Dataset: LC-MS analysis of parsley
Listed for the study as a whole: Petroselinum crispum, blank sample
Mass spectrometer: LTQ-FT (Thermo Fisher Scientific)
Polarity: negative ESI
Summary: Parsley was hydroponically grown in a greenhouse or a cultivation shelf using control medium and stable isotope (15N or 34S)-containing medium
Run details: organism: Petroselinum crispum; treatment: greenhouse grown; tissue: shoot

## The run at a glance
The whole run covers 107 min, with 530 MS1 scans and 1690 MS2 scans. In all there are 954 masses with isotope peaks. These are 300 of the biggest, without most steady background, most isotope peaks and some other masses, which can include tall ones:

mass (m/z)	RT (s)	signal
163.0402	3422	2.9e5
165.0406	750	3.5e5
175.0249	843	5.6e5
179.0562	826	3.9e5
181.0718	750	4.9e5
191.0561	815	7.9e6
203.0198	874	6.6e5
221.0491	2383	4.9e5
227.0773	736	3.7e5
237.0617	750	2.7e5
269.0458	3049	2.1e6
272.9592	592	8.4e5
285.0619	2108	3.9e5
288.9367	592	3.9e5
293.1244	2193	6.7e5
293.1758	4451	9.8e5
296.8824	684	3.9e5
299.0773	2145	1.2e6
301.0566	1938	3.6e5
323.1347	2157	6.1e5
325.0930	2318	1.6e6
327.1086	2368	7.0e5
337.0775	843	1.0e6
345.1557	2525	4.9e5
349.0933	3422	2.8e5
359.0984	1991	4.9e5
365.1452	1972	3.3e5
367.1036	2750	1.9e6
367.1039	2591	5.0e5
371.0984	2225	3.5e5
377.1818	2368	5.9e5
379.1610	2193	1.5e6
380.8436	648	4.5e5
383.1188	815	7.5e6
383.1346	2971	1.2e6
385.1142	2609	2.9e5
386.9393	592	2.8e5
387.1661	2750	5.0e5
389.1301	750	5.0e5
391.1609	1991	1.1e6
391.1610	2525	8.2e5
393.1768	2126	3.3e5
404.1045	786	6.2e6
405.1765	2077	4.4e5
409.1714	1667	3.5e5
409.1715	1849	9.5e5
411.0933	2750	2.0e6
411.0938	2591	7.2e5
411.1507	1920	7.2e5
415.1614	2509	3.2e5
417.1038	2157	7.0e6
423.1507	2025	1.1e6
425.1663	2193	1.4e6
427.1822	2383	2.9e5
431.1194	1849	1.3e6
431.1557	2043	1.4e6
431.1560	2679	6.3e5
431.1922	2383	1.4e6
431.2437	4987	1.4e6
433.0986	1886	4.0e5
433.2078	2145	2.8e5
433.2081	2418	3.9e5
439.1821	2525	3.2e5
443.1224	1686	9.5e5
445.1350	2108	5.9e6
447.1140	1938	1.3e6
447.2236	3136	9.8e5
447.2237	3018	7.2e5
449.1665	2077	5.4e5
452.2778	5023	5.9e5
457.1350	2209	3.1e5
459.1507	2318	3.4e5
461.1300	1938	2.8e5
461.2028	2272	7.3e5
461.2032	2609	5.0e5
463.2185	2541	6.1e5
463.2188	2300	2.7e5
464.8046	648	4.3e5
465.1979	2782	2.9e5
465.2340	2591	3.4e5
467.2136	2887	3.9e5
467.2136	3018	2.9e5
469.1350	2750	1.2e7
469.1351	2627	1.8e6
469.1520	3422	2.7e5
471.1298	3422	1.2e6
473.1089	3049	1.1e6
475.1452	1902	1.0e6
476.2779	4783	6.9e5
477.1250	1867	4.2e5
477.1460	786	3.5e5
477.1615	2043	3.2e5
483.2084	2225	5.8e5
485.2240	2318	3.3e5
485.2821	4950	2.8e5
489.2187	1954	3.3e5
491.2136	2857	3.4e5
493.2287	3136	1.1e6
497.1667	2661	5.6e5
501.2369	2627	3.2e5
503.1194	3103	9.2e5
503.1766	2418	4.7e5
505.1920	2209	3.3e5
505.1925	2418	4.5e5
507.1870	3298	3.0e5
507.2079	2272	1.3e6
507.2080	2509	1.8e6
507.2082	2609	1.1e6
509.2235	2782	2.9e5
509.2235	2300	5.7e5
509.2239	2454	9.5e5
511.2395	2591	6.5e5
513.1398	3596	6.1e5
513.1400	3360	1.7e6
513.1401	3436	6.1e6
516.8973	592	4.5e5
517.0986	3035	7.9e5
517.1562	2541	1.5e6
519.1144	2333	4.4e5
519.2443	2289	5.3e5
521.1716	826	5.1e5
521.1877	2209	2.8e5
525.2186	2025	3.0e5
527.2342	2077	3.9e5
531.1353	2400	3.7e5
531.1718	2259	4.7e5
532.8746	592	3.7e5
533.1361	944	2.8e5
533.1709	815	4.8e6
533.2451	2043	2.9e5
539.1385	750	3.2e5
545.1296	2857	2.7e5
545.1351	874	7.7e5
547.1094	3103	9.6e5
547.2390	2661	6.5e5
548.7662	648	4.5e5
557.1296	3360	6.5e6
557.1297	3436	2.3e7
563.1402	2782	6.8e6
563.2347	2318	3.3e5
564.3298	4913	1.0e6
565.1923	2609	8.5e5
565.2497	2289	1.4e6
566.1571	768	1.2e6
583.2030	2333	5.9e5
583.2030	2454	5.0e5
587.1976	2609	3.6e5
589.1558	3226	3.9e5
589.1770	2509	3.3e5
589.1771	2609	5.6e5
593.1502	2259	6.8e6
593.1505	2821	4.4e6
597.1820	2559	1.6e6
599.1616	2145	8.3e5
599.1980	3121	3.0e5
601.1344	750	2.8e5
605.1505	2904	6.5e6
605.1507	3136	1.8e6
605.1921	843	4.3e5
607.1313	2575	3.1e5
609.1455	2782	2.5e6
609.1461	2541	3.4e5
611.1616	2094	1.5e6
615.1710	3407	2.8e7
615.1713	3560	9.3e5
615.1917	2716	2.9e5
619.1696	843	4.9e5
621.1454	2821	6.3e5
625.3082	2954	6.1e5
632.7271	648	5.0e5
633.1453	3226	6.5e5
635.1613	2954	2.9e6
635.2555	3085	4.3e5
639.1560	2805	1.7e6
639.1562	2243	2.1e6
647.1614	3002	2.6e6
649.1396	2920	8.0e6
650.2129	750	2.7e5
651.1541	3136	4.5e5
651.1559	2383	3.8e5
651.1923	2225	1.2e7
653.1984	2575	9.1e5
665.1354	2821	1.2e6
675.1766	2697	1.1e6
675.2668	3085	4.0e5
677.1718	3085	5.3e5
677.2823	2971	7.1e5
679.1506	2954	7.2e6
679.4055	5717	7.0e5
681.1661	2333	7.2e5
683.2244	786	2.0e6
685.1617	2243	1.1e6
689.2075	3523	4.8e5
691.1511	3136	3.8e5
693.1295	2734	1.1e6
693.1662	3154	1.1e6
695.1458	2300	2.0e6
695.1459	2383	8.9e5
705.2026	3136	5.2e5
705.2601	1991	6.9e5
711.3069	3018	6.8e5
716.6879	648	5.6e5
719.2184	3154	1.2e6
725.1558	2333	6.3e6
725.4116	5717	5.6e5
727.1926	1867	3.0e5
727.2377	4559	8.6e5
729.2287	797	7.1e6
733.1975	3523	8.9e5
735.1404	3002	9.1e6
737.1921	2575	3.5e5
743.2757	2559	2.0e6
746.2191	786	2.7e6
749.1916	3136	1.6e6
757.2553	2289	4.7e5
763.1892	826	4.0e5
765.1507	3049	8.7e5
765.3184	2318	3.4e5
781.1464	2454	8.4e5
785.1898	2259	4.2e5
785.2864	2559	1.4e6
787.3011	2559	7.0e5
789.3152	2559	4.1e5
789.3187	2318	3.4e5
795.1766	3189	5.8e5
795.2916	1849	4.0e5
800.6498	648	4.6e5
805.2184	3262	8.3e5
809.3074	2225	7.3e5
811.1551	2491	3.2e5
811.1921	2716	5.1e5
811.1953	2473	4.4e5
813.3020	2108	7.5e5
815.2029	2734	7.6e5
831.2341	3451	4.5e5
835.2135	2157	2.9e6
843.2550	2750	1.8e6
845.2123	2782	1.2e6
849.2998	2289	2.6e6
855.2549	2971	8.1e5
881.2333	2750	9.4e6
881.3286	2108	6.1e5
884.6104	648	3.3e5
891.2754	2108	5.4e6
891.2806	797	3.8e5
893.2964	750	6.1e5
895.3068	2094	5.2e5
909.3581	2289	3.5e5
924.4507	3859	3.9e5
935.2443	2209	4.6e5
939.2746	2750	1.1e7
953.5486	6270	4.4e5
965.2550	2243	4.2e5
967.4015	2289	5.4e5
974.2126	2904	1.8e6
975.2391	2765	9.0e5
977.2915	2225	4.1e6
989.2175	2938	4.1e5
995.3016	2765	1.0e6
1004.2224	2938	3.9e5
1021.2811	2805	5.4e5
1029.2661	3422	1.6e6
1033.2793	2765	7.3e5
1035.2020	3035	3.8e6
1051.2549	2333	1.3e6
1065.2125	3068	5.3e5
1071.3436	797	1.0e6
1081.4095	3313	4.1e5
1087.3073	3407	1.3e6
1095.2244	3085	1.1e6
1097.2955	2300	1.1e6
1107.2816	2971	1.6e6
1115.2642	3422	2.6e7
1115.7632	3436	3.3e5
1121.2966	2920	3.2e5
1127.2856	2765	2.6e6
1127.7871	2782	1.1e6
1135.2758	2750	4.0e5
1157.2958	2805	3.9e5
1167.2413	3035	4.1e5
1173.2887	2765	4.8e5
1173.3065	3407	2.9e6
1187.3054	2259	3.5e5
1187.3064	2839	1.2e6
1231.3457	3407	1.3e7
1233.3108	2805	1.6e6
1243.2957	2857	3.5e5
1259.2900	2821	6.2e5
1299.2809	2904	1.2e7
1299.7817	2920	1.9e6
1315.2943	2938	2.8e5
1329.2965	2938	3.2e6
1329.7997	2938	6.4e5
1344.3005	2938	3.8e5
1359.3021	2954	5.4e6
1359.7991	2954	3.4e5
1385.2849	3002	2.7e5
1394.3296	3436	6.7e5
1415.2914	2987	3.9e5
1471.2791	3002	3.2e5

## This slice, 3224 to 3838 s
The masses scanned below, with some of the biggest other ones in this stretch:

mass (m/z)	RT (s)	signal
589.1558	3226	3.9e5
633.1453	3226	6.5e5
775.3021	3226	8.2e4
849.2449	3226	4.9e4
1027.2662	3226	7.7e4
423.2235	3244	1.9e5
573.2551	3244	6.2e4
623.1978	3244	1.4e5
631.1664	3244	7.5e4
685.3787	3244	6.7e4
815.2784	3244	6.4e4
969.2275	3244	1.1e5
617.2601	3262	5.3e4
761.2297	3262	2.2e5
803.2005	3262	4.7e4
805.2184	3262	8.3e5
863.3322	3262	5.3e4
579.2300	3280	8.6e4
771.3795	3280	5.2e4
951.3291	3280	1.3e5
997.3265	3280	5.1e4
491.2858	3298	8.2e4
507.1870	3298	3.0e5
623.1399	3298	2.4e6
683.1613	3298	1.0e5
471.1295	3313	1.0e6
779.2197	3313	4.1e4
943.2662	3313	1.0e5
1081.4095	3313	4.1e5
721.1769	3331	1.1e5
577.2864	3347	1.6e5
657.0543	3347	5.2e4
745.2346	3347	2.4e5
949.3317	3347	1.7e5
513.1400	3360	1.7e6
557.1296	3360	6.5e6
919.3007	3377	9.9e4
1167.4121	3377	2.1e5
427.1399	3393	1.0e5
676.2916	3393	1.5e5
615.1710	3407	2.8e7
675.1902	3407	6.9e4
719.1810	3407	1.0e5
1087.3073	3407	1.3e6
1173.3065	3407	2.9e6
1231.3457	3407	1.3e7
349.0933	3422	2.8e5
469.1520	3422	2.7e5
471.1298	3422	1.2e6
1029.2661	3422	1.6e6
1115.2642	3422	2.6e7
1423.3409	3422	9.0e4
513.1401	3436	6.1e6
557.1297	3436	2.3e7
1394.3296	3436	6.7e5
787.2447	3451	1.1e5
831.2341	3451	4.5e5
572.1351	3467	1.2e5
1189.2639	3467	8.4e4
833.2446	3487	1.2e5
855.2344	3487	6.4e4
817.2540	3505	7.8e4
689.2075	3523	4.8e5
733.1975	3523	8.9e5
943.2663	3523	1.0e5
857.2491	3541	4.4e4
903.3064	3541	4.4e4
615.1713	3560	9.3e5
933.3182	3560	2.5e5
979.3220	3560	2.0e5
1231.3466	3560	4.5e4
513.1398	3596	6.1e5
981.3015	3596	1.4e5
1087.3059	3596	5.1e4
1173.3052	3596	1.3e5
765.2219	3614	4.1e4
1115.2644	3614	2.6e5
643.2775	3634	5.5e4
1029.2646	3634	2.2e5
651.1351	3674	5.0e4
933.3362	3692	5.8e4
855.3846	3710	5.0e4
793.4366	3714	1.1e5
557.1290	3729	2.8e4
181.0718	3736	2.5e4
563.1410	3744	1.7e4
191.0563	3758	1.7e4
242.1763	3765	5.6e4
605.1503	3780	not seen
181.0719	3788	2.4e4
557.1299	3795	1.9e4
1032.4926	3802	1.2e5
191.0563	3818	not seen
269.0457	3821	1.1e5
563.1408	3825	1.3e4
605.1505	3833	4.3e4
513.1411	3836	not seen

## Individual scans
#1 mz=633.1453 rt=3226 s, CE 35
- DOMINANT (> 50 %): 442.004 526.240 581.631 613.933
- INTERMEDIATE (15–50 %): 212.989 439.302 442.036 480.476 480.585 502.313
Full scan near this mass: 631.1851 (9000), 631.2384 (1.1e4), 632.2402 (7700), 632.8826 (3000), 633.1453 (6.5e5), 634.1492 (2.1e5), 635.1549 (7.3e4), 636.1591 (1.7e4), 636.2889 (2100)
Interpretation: Tentative composition C29H29O16-. A better scan would help confirm this. Much of the strong signal is not assigned to this ion.

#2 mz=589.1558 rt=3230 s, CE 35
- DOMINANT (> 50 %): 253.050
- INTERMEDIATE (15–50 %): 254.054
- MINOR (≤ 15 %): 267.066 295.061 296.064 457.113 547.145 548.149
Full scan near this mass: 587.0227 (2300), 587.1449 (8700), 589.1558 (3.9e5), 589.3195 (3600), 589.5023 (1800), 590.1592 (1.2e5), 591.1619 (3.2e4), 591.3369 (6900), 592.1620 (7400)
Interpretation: Likely formula C28H30O14 ([M-H]-, ion C28H29O14-).
Peaks:
m/z 253.050 C15H9O4-
m/z 295.061 C17H11O5-
m/z 547.145 C26H27O13- (loss of C2H2O)

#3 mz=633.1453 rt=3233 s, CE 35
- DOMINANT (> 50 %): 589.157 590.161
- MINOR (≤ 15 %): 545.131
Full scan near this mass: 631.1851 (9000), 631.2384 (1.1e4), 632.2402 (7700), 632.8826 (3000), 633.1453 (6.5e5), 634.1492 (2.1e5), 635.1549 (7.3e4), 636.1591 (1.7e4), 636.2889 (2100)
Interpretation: Tentative composition C29H29O16-.
Peaks:
m/z 545.131 C26H25O13- (loss of C3H4O3)
m/z 589.157 C28H29O14- (loss of CO2)

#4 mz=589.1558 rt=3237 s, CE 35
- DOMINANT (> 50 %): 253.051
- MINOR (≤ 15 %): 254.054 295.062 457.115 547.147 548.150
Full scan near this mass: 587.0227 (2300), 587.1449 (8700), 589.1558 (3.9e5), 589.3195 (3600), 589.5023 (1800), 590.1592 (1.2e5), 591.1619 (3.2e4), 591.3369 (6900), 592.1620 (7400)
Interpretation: Likely formula C28H30O14 ([M-H]-, ion C28H29O14-).
Peaks:
m/z 253.051 C15H9O4-
m/z 295.062 C17H11O5-
m/z 547.147 C26H27O13- (loss of C2H2O)

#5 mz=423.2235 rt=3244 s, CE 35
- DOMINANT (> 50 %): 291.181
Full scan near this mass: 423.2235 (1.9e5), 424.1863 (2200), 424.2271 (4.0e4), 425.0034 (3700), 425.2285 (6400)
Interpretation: Likely formula C19H36O10 ([M-H]-, ion C19H35O10-).
Ranked candidates for C19H36O10 [M-H]-:
CCCCCCCCOC1OC(COC2OCC(O)C(O)C2O)C(O)C(O)C1O: 10%
CCCCCCCCOC1OC(CO)C(O)C(O)C1OC1OCC(O)C(O)C1O: 4%
something else: 86%
Peaks:
m/z 291.181 C14H27O6-

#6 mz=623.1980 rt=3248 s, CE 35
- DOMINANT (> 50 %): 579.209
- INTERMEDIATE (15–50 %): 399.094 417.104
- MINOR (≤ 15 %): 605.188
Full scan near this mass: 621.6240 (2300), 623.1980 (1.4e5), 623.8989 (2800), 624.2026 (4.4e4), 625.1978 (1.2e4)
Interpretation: Tentative composition C29H35O15-.
Peaks:
m/z 399.094 C17H19O11-
m/z 417.104 C17H21O12-
m/z 579.209 C28H35O13- (loss of CO2)
m/z 605.188 C29H33O14- (loss of H2O)

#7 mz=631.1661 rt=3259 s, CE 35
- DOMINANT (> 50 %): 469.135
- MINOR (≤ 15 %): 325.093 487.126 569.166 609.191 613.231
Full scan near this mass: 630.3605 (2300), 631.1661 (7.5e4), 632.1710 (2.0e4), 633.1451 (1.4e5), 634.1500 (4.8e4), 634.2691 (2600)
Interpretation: Tentative composition C30H31O15-.
Ranked candidates for C30H32O15 [M-H]-:
COc1cc(C=CC(=O)OCC2(O)COC(OCC3OC(Oc4cc5ccccc5oc4=O)C(O)C(O)C3O)C2O)ccc1O: 10%
something else: 90%
Peaks:
m/z 325.093 C15H17O8-
m/z 469.135 C21H25O12-
m/z 487.126 C24H23O11-

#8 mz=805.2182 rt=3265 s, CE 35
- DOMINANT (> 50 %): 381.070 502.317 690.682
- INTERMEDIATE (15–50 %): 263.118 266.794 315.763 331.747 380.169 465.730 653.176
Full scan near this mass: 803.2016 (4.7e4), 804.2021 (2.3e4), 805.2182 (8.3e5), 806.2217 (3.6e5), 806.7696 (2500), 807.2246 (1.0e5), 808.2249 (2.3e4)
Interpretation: Tentative composition C37H41O20-. A better scan would help confirm this. Much of the strong signal is not assigned to this ion.

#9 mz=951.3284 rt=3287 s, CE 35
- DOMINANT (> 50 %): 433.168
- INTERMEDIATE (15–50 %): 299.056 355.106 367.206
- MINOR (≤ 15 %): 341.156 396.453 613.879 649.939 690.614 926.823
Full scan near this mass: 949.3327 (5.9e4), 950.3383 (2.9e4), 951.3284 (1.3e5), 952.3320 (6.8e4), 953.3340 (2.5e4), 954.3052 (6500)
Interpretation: Tentative composition C48H55O20-.
Peaks:
m/z 299.056 C16H11O6-
m/z 341.156 C24H21O2-
m/z 367.206 C27H27O-
m/z 433.168 C26H25O6-

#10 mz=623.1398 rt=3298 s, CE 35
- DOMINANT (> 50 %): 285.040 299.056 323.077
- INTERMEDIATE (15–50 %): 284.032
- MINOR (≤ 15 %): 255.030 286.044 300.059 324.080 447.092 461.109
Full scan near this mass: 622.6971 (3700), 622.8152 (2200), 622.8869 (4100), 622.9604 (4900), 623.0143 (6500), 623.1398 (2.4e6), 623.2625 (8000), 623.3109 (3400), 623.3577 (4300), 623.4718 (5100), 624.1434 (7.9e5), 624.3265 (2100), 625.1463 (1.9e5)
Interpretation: Ion formula C31H27O14-; adduct and structure open. Class: Flavonoids.
Peaks:
m/z 284.032 C15H8O6-•
m/z 285.040 C15H9O6-
m/z 299.056 C16H11O6-
m/z 323.077 C15H15O8-
m/z 447.092 C21H19O11-
m/z 461.109 C22H21O11-

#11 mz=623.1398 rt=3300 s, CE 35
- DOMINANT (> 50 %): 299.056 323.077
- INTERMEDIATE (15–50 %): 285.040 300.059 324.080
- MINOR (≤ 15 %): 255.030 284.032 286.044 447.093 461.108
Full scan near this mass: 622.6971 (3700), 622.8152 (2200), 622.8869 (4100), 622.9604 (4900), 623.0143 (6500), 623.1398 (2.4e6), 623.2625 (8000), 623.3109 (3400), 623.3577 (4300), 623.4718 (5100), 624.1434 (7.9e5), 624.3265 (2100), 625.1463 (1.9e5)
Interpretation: Ion formula C31H27O14-; adduct and structure open. Class: Flavonoids.
Peaks:
m/z 284.032 C15H8O6-•
m/z 285.040 C15H9O6-
m/z 299.056 C16H11O6-
m/z 323.077 C15H15O8-
m/z 447.093 C21H19O11-
m/z 461.108 C22H21O11-

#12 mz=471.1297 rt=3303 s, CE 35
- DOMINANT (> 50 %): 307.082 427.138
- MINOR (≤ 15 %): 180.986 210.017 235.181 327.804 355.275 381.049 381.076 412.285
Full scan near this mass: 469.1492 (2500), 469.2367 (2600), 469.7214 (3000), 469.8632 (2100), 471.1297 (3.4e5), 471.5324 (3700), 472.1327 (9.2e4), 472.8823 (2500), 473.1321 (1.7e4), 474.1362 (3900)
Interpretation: Tentative composition C24H23O10-.
Peaks:
m/z 307.082 C15H15O7-
m/z 381.076 C24H13O5-
m/z 427.138 C23H23O8- (loss of CO2)

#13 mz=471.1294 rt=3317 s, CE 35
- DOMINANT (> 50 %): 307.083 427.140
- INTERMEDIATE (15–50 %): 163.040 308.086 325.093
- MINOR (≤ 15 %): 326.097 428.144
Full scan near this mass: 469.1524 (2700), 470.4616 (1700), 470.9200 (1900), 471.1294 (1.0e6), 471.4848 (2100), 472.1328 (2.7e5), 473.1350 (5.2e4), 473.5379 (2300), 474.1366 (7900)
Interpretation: Ion formula C24H23O10-; adduct and structure open.
Peaks:
m/z 163.040 C9H7O3-
m/z 307.083 C15H15O7-
m/z 325.093 C15H17O8-
m/z 427.140 C23H23O8- (loss of CO2)

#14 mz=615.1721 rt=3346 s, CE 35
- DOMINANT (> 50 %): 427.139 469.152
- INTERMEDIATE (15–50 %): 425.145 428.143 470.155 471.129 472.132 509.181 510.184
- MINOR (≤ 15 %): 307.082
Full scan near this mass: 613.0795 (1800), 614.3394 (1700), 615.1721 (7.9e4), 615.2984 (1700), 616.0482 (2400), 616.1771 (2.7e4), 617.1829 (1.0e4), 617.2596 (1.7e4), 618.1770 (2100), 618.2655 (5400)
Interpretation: Likely formula C30H32O14 ([M-H]-, ion C30H31O14-).
Peaks:
m/z 307.082 C15H15O7-
m/z 425.145 C20H25O10-
m/z 427.139 C23H23O8-
m/z 469.152 C25H25O9-
m/z 471.129 C24H23O10-
m/z 509.181 C28H29O9-

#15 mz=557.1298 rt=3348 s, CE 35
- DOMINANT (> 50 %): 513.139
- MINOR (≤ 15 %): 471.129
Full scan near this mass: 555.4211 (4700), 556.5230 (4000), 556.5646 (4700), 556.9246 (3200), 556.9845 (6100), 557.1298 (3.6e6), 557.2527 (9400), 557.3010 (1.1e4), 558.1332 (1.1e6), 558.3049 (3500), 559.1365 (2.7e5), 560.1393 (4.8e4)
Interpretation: Tentative composition C27H25O13-.
Peaks:
m/z 513.139 C26H25O11- (loss of CO2)

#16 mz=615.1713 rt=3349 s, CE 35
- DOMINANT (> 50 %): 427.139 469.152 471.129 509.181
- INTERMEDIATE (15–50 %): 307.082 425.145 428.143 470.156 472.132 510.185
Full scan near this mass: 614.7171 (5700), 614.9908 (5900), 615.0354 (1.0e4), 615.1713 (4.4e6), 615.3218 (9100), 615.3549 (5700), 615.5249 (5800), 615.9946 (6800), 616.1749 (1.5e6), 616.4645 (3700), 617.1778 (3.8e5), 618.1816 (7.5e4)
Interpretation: Likely formula C30H32O14 ([M-H]-, ion C30H31O14-).
Peaks:
m/z 307.082 C15H15O7-
m/z 425.145 C20H25O10-
m/z 427.139 C23H23O8-
m/z 469.152 C25H25O9-
m/z 471.129 C24H23O10-
m/z 509.181 C28H29O9-

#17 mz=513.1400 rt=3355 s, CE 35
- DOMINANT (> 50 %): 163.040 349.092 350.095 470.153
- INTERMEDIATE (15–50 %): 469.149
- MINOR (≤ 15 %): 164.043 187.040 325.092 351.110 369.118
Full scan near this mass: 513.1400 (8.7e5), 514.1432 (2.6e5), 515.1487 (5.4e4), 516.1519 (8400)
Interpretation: Elutes with scan 15, which has this ion among its fragments, so it may be a piece broken off in the ion source. Without that clue: Ion formula C26H25O11-; adduct and structure open.
Peaks:
m/z 163.040 C9H7O3-
m/z 187.040 C11H7O3-
m/z 325.092 C15H17O8-
m/z 349.092 C17H17O8-
m/z 350.095 C24H14O3-•
m/z 351.110 C17H19O8-
m/z 469.149 C25H25O9- (loss of CO2)

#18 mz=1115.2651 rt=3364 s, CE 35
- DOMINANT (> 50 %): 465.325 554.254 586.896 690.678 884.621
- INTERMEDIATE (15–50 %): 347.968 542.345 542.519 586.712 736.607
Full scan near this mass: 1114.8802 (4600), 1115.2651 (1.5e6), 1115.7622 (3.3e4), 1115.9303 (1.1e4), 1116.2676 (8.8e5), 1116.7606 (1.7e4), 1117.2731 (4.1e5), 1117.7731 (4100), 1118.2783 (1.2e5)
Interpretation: Tentative composition C54H51O26-. This ion alone may not settle the call. Much of the strong signal is not assigned to this ion.

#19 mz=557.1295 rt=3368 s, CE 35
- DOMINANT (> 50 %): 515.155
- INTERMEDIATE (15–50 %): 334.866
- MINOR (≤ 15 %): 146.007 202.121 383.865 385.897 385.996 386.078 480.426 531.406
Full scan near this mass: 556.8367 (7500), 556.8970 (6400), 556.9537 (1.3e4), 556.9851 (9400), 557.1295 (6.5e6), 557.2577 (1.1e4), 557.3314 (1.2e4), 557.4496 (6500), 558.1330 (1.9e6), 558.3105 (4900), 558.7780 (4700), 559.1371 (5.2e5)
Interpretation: Tentative composition C27H25O13-. A better scan would help confirm this. Much of the strong signal is not assigned to this ion.

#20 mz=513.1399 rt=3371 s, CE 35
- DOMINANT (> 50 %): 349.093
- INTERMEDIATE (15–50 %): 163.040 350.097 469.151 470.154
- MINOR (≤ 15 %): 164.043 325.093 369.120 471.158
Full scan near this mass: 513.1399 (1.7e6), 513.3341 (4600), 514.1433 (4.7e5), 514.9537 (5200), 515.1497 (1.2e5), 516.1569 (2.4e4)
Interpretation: This mass peaks at the same time as that of scan 15, which has this ion among its fragments, so it may be a piece formed before the scan. Without that clue: Likely formula C26H26O11 ([M-H]-, ion C26H25O11-).
Peaks:
m/z 163.040 C9H7O3-
m/z 325.093 C15H17O8-
m/z 349.093 C17H17O8-
m/z 469.151 C25H25O9- (loss of CO2)

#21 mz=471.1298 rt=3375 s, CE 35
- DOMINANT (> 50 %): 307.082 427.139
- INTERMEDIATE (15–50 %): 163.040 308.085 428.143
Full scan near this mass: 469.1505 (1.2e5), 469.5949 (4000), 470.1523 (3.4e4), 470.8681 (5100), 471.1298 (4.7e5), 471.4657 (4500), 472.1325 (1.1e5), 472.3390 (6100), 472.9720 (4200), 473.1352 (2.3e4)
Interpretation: Ion formula C24H23O10-; adduct and structure open.
Peaks:
m/z 163.040 C9H7O3-
m/z 307.082 C15H15O7-
m/z 427.139 C23H23O8- (loss of CO2)

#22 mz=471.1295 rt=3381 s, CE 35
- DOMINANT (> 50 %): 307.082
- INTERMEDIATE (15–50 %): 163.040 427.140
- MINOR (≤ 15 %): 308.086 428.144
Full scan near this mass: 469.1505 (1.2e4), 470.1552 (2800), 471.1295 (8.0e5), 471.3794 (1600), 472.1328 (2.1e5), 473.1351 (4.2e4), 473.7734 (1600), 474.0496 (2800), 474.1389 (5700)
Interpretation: Tentatively O=C(C=Cc1ccc(O)cc1)OCC1OC(OC(=O)C=Cc2ccc(O)cc2)C(O)C(O)C1O or a related isomer (C24H24O10, [M-H]-).
Peaks:
m/z 163.040 C9H7O3-
m/z 307.082 C15H15O7-
m/z 427.140 C23H23O8- (loss of CO2)

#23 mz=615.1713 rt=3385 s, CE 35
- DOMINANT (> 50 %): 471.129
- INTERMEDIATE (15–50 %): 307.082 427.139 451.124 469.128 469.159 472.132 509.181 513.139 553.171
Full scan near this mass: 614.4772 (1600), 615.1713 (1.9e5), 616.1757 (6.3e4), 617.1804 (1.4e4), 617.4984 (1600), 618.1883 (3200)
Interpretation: Likely formula C30H32O14 ([M-H]-, ion C30H31O14-).
Ranked candidates for C30H32O14 [M-H]-:
CC(O)(CC(=O)O)CC(=O)OCC1OC(OC(=O)C=Cc2ccc(O)cc2)C(OC(=O)C=Cc2ccc(O)cc2)C(O)C1O (in silico): 13%
something else: 87%
Peaks:
m/z 307.082 C15H15O7-
m/z 427.139 C23H23O8-
m/z 451.124 C21H23O11-
m/z 469.128 C28H21O7-
m/z 471.129 C24H23O10-
m/z 509.181 C28H29O9-
m/z 513.139 C26H25O11-
m/z 553.171 C29H29O11- (loss of CH2O3)

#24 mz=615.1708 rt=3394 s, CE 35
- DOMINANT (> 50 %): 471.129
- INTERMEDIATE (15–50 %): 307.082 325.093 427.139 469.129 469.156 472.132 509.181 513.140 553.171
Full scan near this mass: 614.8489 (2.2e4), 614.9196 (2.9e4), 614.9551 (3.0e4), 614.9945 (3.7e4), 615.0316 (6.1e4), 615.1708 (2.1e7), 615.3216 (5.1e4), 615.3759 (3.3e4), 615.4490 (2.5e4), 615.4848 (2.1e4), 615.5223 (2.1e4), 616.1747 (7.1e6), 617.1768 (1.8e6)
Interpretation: Likely formula C30H32O14 ([M-H]-, ion C30H31O14-).
Ranked candidates for C30H32O14 [M-H]-:
CC(O)(CC(=O)O)CC(=O)OCC1OC(OC(=O)C=Cc2ccc(O)cc2)C(OC(=O)C=Cc2ccc(O)cc2)C(O)C1O (in silico): 13%
something else: 87%
Peaks:
m/z 307.082 C15H15O7-
m/z 325.093 C15H17O8-
m/z 427.139 C23H23O8-
m/z 469.129 C28H21O7-
m/z 471.129 C24H23O10-
m/z 509.181 C28H29O9-
m/z 513.140 C26H25O11-
m/z 553.171 C29H29O11- (loss of CH2O3)

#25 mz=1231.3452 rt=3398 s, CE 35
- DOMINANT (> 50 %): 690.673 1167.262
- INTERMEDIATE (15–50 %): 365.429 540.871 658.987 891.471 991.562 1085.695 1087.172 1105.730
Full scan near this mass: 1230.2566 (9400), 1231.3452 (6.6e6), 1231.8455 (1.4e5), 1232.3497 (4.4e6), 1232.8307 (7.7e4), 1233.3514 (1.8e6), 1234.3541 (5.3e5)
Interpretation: Tentative composition C60H63O28-. This ion alone may not settle the call. Much of the strong signal is not assigned to this ion.

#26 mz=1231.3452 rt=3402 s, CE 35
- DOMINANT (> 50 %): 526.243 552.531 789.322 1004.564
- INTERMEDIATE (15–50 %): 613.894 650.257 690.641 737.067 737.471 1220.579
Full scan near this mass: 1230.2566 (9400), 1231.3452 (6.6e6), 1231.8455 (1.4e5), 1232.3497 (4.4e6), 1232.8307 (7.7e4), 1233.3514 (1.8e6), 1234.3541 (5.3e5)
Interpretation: Tentative composition C60H63O28-. This ion alone may not settle the call. Much of the strong signal is not assigned to this ion.

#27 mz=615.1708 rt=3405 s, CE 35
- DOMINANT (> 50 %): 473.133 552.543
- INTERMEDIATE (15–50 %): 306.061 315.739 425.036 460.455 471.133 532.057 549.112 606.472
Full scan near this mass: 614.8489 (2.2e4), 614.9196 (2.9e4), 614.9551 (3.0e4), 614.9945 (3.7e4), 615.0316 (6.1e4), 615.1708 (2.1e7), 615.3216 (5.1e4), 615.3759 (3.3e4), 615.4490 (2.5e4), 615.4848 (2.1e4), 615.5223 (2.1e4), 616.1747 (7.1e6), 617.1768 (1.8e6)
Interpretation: Ion formula C30H31O14-; adduct and structure open. A better scan would help confirm this. Much of the strong signal is not assigned to this ion.

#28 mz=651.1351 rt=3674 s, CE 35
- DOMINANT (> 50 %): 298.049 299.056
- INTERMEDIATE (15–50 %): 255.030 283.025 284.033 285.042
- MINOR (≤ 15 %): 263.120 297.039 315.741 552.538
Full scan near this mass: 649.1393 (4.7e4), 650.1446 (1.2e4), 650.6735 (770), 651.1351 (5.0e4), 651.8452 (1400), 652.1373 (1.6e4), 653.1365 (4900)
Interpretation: Ion formula C32H27O15-; adduct and structure open.
Peaks:
m/z 284.033 C15H8O6-•
m/z 285.042 C15H9O6-
m/z 298.049 C16H10O6-•
m/z 299.056 C16H11O6-

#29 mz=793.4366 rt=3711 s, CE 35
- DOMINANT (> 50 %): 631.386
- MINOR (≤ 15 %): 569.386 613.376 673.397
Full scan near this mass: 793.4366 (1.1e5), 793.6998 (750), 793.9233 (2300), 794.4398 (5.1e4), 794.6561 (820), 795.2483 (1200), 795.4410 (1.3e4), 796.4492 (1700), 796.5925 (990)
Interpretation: C42H66O14, [M-H]-: Wedelin or an isomer (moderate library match). CC1(C)CCC2(C(=O)OC3OC(CO)C(O)C(O)C3O)CCC3(C)C(=CCC4C5(C)CCC(OC6OC(C(=O)O)C(O)C(O)C6O)C(C)(C)C5CCC43C)C2C1. (Prenol lipids).
Peaks:
m/z 569.386 C35H53O6-
m/z 613.376 C36H53O8-
m/z 631.386 C36H55O9-
m/z 673.397 C38H57O10-

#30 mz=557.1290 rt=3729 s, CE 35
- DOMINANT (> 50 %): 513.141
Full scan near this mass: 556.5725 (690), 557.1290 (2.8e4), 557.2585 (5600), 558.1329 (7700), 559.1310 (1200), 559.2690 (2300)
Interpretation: Likely formula C27H26O13 ([M-H]-, ion C27H25O13-).
Peaks:
m/z 513.141 C26H25O11- (loss of CO2)

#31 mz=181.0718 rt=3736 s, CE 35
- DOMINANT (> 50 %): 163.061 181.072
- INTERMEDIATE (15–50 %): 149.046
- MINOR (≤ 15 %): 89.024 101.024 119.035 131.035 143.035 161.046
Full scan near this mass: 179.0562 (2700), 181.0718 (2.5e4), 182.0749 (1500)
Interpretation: Likely Mannitol, OCC(O)C(O)C(O)C(O)CO or a close isomer (C6H14O6, [M-H]-). Class: Organooxygen compounds.
Peaks:
m/z 89.024 C3H5O3- (loss of C3H8O3)
m/z 131.035 C5H7O4-
m/z 149.046 C5H9O5- (loss of CH4O)
m/z 163.061 C6H11O5- (loss of H2O)
m/z 181.072 C6H13O6- precursor

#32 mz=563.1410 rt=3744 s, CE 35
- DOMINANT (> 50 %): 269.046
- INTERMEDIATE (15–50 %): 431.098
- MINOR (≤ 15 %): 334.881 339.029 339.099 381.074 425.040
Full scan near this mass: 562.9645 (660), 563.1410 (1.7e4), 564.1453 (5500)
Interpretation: Likely formula C26H28O14 ([M-H]-, ion C26H27O14-).
Ranked candidates for C26H28O14 [M-H]-:
Apiin, O=c1cc(-c2ccc(O)cc2)oc2cc(OC3OC(CO)C(O)C(O)C3OC3OCC(O)(CO)C3O)cc(O)c12: 9%
O=c1cc(-c2ccc(O)cc2)oc2cc(OC3OC(CO)C(OC4OCC(O)(CO)C4O)C(O)C3O)cc(O)c12: 5%
O=c1cc(-c2ccc(OC3OC(CO)C(OC4OC(CO)C(O)C4O)C(O)C3O)cc2)oc2cc(O)cc(O)c12: 4%
lucidin 3-O-beta-primveroside, O=C1c2ccccc2C(=O)c2c1cc(OC1OC(COC3OCC(O)C(O)C3O)C(O)C(O)C1O)c(CO)c2O: 4%
something else: 78%
Peaks:
m/z 269.046 C15H9O5-
m/z 431.098 C21H19O10-

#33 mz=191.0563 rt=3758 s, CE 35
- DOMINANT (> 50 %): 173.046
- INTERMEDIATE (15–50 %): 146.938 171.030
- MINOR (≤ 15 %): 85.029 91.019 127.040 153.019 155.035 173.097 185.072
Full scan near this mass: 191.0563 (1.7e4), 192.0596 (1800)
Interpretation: Tentatively Quinic acid, O=C(O)C1(O)CC(O)C(O)C(O)C1 or a related isomer (C7H12O6, [M-H]-).
Ranked candidates for C7H12O6 [M-H]-:
Quinic acid, O=C(O)C1(O)CC(O)C(O)C(O)C1: 33%
bicyclo[3.1.1]heptane-1,2,3,4,5,6-hexol, OC1C(O)C2(O)CC(O)(C1O)C2O: 5%
1,2,3,4-tetrahydroxycyclohexane-1-carboxylic acid, O=C(O)C1(O)CCC(O)C(O)C1O: 4%
3,3,4,5-tetrahydroxycyclohexane-1-carboxylic acid, O=C(O)C1CC(O)C(O)C(O)(O)C1: 3%
something else: 55%
Peaks:
m/z 85.029 C4H5O2-
m/z 127.040 C6H7O3- (loss of CH2O2 + H2O)
m/z 155.035 C7H7O4- (loss of 2 H2O)
m/z 173.046 C7H9O5- (loss of H2O)

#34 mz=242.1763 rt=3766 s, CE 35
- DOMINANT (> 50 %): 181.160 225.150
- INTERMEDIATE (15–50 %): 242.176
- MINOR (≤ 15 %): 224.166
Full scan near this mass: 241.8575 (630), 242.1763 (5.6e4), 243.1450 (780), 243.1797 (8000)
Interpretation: Likely formula C13H25NO3 ([M-H]-, ion C13H24NO3-). Class: Fatty Acyls.
Ranked candidates for C13H25NO3 [M-H]-:
13-amino-13-oxotridecanoic acid, NC(=O)CCCCCCCCCCCC(=O)O (in silico): 17%
something else: 83%
Peaks:
m/z 181.160 C12H21O- (loss of CH3NO2)
m/z 224.166 C13H22NO2- (loss of H2O)
m/z 225.150 C13H21O3- (loss of NH3)
m/z 242.176 C13H24NO3- precursor

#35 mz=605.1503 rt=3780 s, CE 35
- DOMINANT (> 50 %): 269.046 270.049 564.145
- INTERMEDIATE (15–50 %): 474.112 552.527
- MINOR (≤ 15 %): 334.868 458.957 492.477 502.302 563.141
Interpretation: Tentative composition C28H29O15-.

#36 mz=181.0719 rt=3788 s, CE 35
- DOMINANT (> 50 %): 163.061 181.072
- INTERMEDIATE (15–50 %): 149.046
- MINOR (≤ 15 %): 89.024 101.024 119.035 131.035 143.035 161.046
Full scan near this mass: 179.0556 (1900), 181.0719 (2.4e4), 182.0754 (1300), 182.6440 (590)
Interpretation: Likely Mannitol, OCC(O)C(O)C(O)C(O)CO or a close isomer (C6H14O6, [M-H]-). Class: Organooxygen compounds.
Peaks:
m/z 89.024 C3H5O3- (loss of C3H8O3)
m/z 119.035 C4H7O4- (loss of C2H6O2)
m/z 131.035 C5H7O4-
m/z 149.046 C5H9O5- (loss of CH4O)
m/z 163.061 C6H11O5- (loss of H2O)
m/z 181.072 C6H13O6- precursor

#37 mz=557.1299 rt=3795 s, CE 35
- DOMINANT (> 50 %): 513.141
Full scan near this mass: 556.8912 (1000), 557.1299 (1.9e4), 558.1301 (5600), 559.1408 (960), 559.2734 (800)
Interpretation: Losses from the precursor: CO2 to 513.141. Formula candidates: C27H25O13- 0.88. Top candidate: [M-H]- of C27H26O13. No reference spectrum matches.

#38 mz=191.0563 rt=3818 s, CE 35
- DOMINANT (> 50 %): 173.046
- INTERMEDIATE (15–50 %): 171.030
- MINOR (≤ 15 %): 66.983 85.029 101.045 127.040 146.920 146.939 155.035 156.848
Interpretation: Tentative composition C7H11O6-. This spectrum alone may not be enough to confirm it.
Ranked candidates for C7H12O6 [M-H]-:
Quinic acid, O=C(O)C1(O)CC(O)C(O)C(O)C1: 49%
bicyclo[3.1.1]heptane-1,2,3,4,5,6-hexol, OC1C(O)C2(O)CC(O)(C1O)C2O: 3%
1,2,3,4-tetrahydroxycyclohexane-1-carboxylic acid, O=C(O)C1(O)CCC(O)C(O)C1O: 3%
something else: 45%
Peaks:
m/z 85.029 C4H5O2-
m/z 127.040 C6H7O3- (loss of CH2O2 + H2O)
m/z 155.035 C7H7O4- (loss of 2 H2O)
m/z 173.046 C7H9O5- (loss of H2O)

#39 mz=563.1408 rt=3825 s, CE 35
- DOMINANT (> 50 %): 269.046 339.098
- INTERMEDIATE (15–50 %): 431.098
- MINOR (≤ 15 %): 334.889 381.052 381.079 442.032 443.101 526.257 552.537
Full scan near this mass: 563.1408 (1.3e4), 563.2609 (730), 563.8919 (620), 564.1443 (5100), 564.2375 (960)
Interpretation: Ion formula C26H27O14-; adduct and structure open.
Ranked candidates for C26H28O14 [M-H]-:
Apiin, O=c1cc(-c2ccc(O)cc2)oc2cc(OC3OC(CO)C(O)C(O)C3OC3OCC(O)(CO)C3O)cc(O)c12: 6%
O=c1cc(-c2ccc(O)cc2)oc2cc(OC3OC(CO)C(OC4OCC(O)(CO)C4O)C(O)C3O)cc(O)c12: 4%
O=c1cc(OC2OC(CO)C(O)C(O)C2OC2OCC(O)(CO)C2O)cc2oc(-c3ccc(O)cc3)cc(O)c1-2: 4%
something else: 86%
Peaks:
m/z 269.046 C15H9O5-
m/z 431.098 C21H19O10-

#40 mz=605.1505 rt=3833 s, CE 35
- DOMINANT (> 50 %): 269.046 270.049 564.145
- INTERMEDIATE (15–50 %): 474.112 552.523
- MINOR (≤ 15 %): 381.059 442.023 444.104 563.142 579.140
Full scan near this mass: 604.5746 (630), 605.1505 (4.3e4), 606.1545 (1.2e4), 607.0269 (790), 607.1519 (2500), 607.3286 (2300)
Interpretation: Ion formula C28H29O15-; adduct and structure open.

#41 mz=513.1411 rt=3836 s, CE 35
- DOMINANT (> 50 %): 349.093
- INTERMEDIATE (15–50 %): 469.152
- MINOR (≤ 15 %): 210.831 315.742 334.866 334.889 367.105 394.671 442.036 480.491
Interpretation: Losses from the precursor: CO2 to 469.152. Formula candidates: C27H29O6S2- 0.10. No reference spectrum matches.

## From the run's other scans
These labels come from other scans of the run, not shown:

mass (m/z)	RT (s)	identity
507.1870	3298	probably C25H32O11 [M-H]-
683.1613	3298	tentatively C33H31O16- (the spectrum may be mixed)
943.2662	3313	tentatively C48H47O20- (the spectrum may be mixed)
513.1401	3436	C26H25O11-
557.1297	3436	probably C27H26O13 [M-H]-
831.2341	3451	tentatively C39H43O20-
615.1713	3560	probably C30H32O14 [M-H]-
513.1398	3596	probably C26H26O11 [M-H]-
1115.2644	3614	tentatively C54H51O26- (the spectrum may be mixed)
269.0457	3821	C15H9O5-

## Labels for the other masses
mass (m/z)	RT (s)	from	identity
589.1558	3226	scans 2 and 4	probably C28H30O14 [M-H]-
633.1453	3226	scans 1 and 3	tentatively C29H29O16- (the spectrum may be mixed)
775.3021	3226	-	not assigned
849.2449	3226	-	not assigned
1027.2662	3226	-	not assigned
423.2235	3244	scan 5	probably C19H36O10 [M-H]-
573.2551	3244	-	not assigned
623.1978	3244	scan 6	tentatively C29H35O15-
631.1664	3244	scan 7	tentatively C30H31O15-
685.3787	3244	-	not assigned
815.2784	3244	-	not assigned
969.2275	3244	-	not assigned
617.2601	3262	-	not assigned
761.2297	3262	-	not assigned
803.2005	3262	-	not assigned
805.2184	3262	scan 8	tentatively C37H41O20- (the spectrum may be mixed)
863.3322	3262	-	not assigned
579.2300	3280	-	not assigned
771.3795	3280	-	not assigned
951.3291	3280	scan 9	tentatively C48H55O20-
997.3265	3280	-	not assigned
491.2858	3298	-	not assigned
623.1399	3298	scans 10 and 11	C31H27O14-
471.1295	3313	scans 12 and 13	tentatively C24H23O10-
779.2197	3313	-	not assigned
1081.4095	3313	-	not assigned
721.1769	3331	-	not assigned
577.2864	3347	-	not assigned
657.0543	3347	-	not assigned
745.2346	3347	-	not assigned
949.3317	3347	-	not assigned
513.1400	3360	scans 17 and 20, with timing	C26H25O11-, probably an in-source fragment of the molecule that gives 557.1296 (tentatively C27H25O13-)
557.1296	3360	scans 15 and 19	tentatively C27H25O13-
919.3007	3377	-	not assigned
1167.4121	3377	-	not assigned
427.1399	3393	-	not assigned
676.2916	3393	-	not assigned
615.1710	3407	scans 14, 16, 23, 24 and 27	probably C30H32O14 [M-H]-
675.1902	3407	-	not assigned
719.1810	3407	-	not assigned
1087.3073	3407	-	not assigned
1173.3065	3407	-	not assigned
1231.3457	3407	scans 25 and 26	tentatively C60H63O28- (the spectrum may be mixed)
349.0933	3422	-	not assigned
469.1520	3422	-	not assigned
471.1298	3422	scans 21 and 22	tentatively O=C(C=Cc1ccc(O)cc1)OCC1OC(OC(=O)C=Cc2ccc(O)cc2)C(O)C(O)C1O or an isomer, C24H24O10 [M-H]-
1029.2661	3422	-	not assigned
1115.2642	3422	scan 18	tentatively C54H51O26- (the spectrum may be mixed)
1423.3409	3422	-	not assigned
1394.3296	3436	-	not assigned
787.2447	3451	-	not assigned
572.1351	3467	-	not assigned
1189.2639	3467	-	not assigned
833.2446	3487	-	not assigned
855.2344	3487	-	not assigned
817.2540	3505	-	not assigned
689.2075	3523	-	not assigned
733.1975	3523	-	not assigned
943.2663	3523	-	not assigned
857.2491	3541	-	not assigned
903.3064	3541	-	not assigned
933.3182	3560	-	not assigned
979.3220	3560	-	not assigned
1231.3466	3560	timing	probably [2M-H]- of the molecule that gives 615.1713 (C30H32O14)
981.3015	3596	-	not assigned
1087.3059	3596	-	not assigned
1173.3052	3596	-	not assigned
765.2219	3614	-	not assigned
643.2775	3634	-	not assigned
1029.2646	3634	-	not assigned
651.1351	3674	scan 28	C32H27O15-
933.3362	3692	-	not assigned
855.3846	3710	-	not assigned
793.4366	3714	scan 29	tentatively Wedelin or an isomer, C42H66O14 [M-H]-
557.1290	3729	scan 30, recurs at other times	probably C27H26O13 [M-H]- (perhaps background, or a peak's tail)
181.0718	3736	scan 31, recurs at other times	likely Mannitol or an isomer, C6H14O6 [M-H]- (perhaps background, or a peak's tail)
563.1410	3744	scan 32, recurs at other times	probably C26H28O14 [M-H]- (perhaps background, or a peak's tail)
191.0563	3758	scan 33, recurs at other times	tentatively Quinic acid or an isomer, C7H12O6 [M-H]- (perhaps background, or a peak's tail)
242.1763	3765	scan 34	probably C13H25NO3 [M-H]-
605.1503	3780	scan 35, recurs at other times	tentatively C28H29O15- (not in the survey scan, so doubtful) (perhaps background, or a peak's tail)
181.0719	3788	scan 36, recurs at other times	likely Mannitol or an isomer, C6H14O6 [M-H]- (perhaps background, or a peak's tail)
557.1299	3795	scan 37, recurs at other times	not assigned (perhaps background, or a peak's tail)
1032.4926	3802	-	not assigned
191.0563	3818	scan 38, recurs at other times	tentatively C7H11O6- (not in the survey scan, so doubtful) (perhaps background, or a peak's tail)
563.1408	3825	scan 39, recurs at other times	C26H27O14- (perhaps background, or a peak's tail)
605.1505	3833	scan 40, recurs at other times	probably C28H29O15- (perhaps background, or a peak's tail)
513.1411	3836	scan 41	not assigned

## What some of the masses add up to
- At 3560 s, 2 masses probably come from one molecule, C30H32O14: 615.1713 [M-H]- and 1231.3466 [2M-H]-.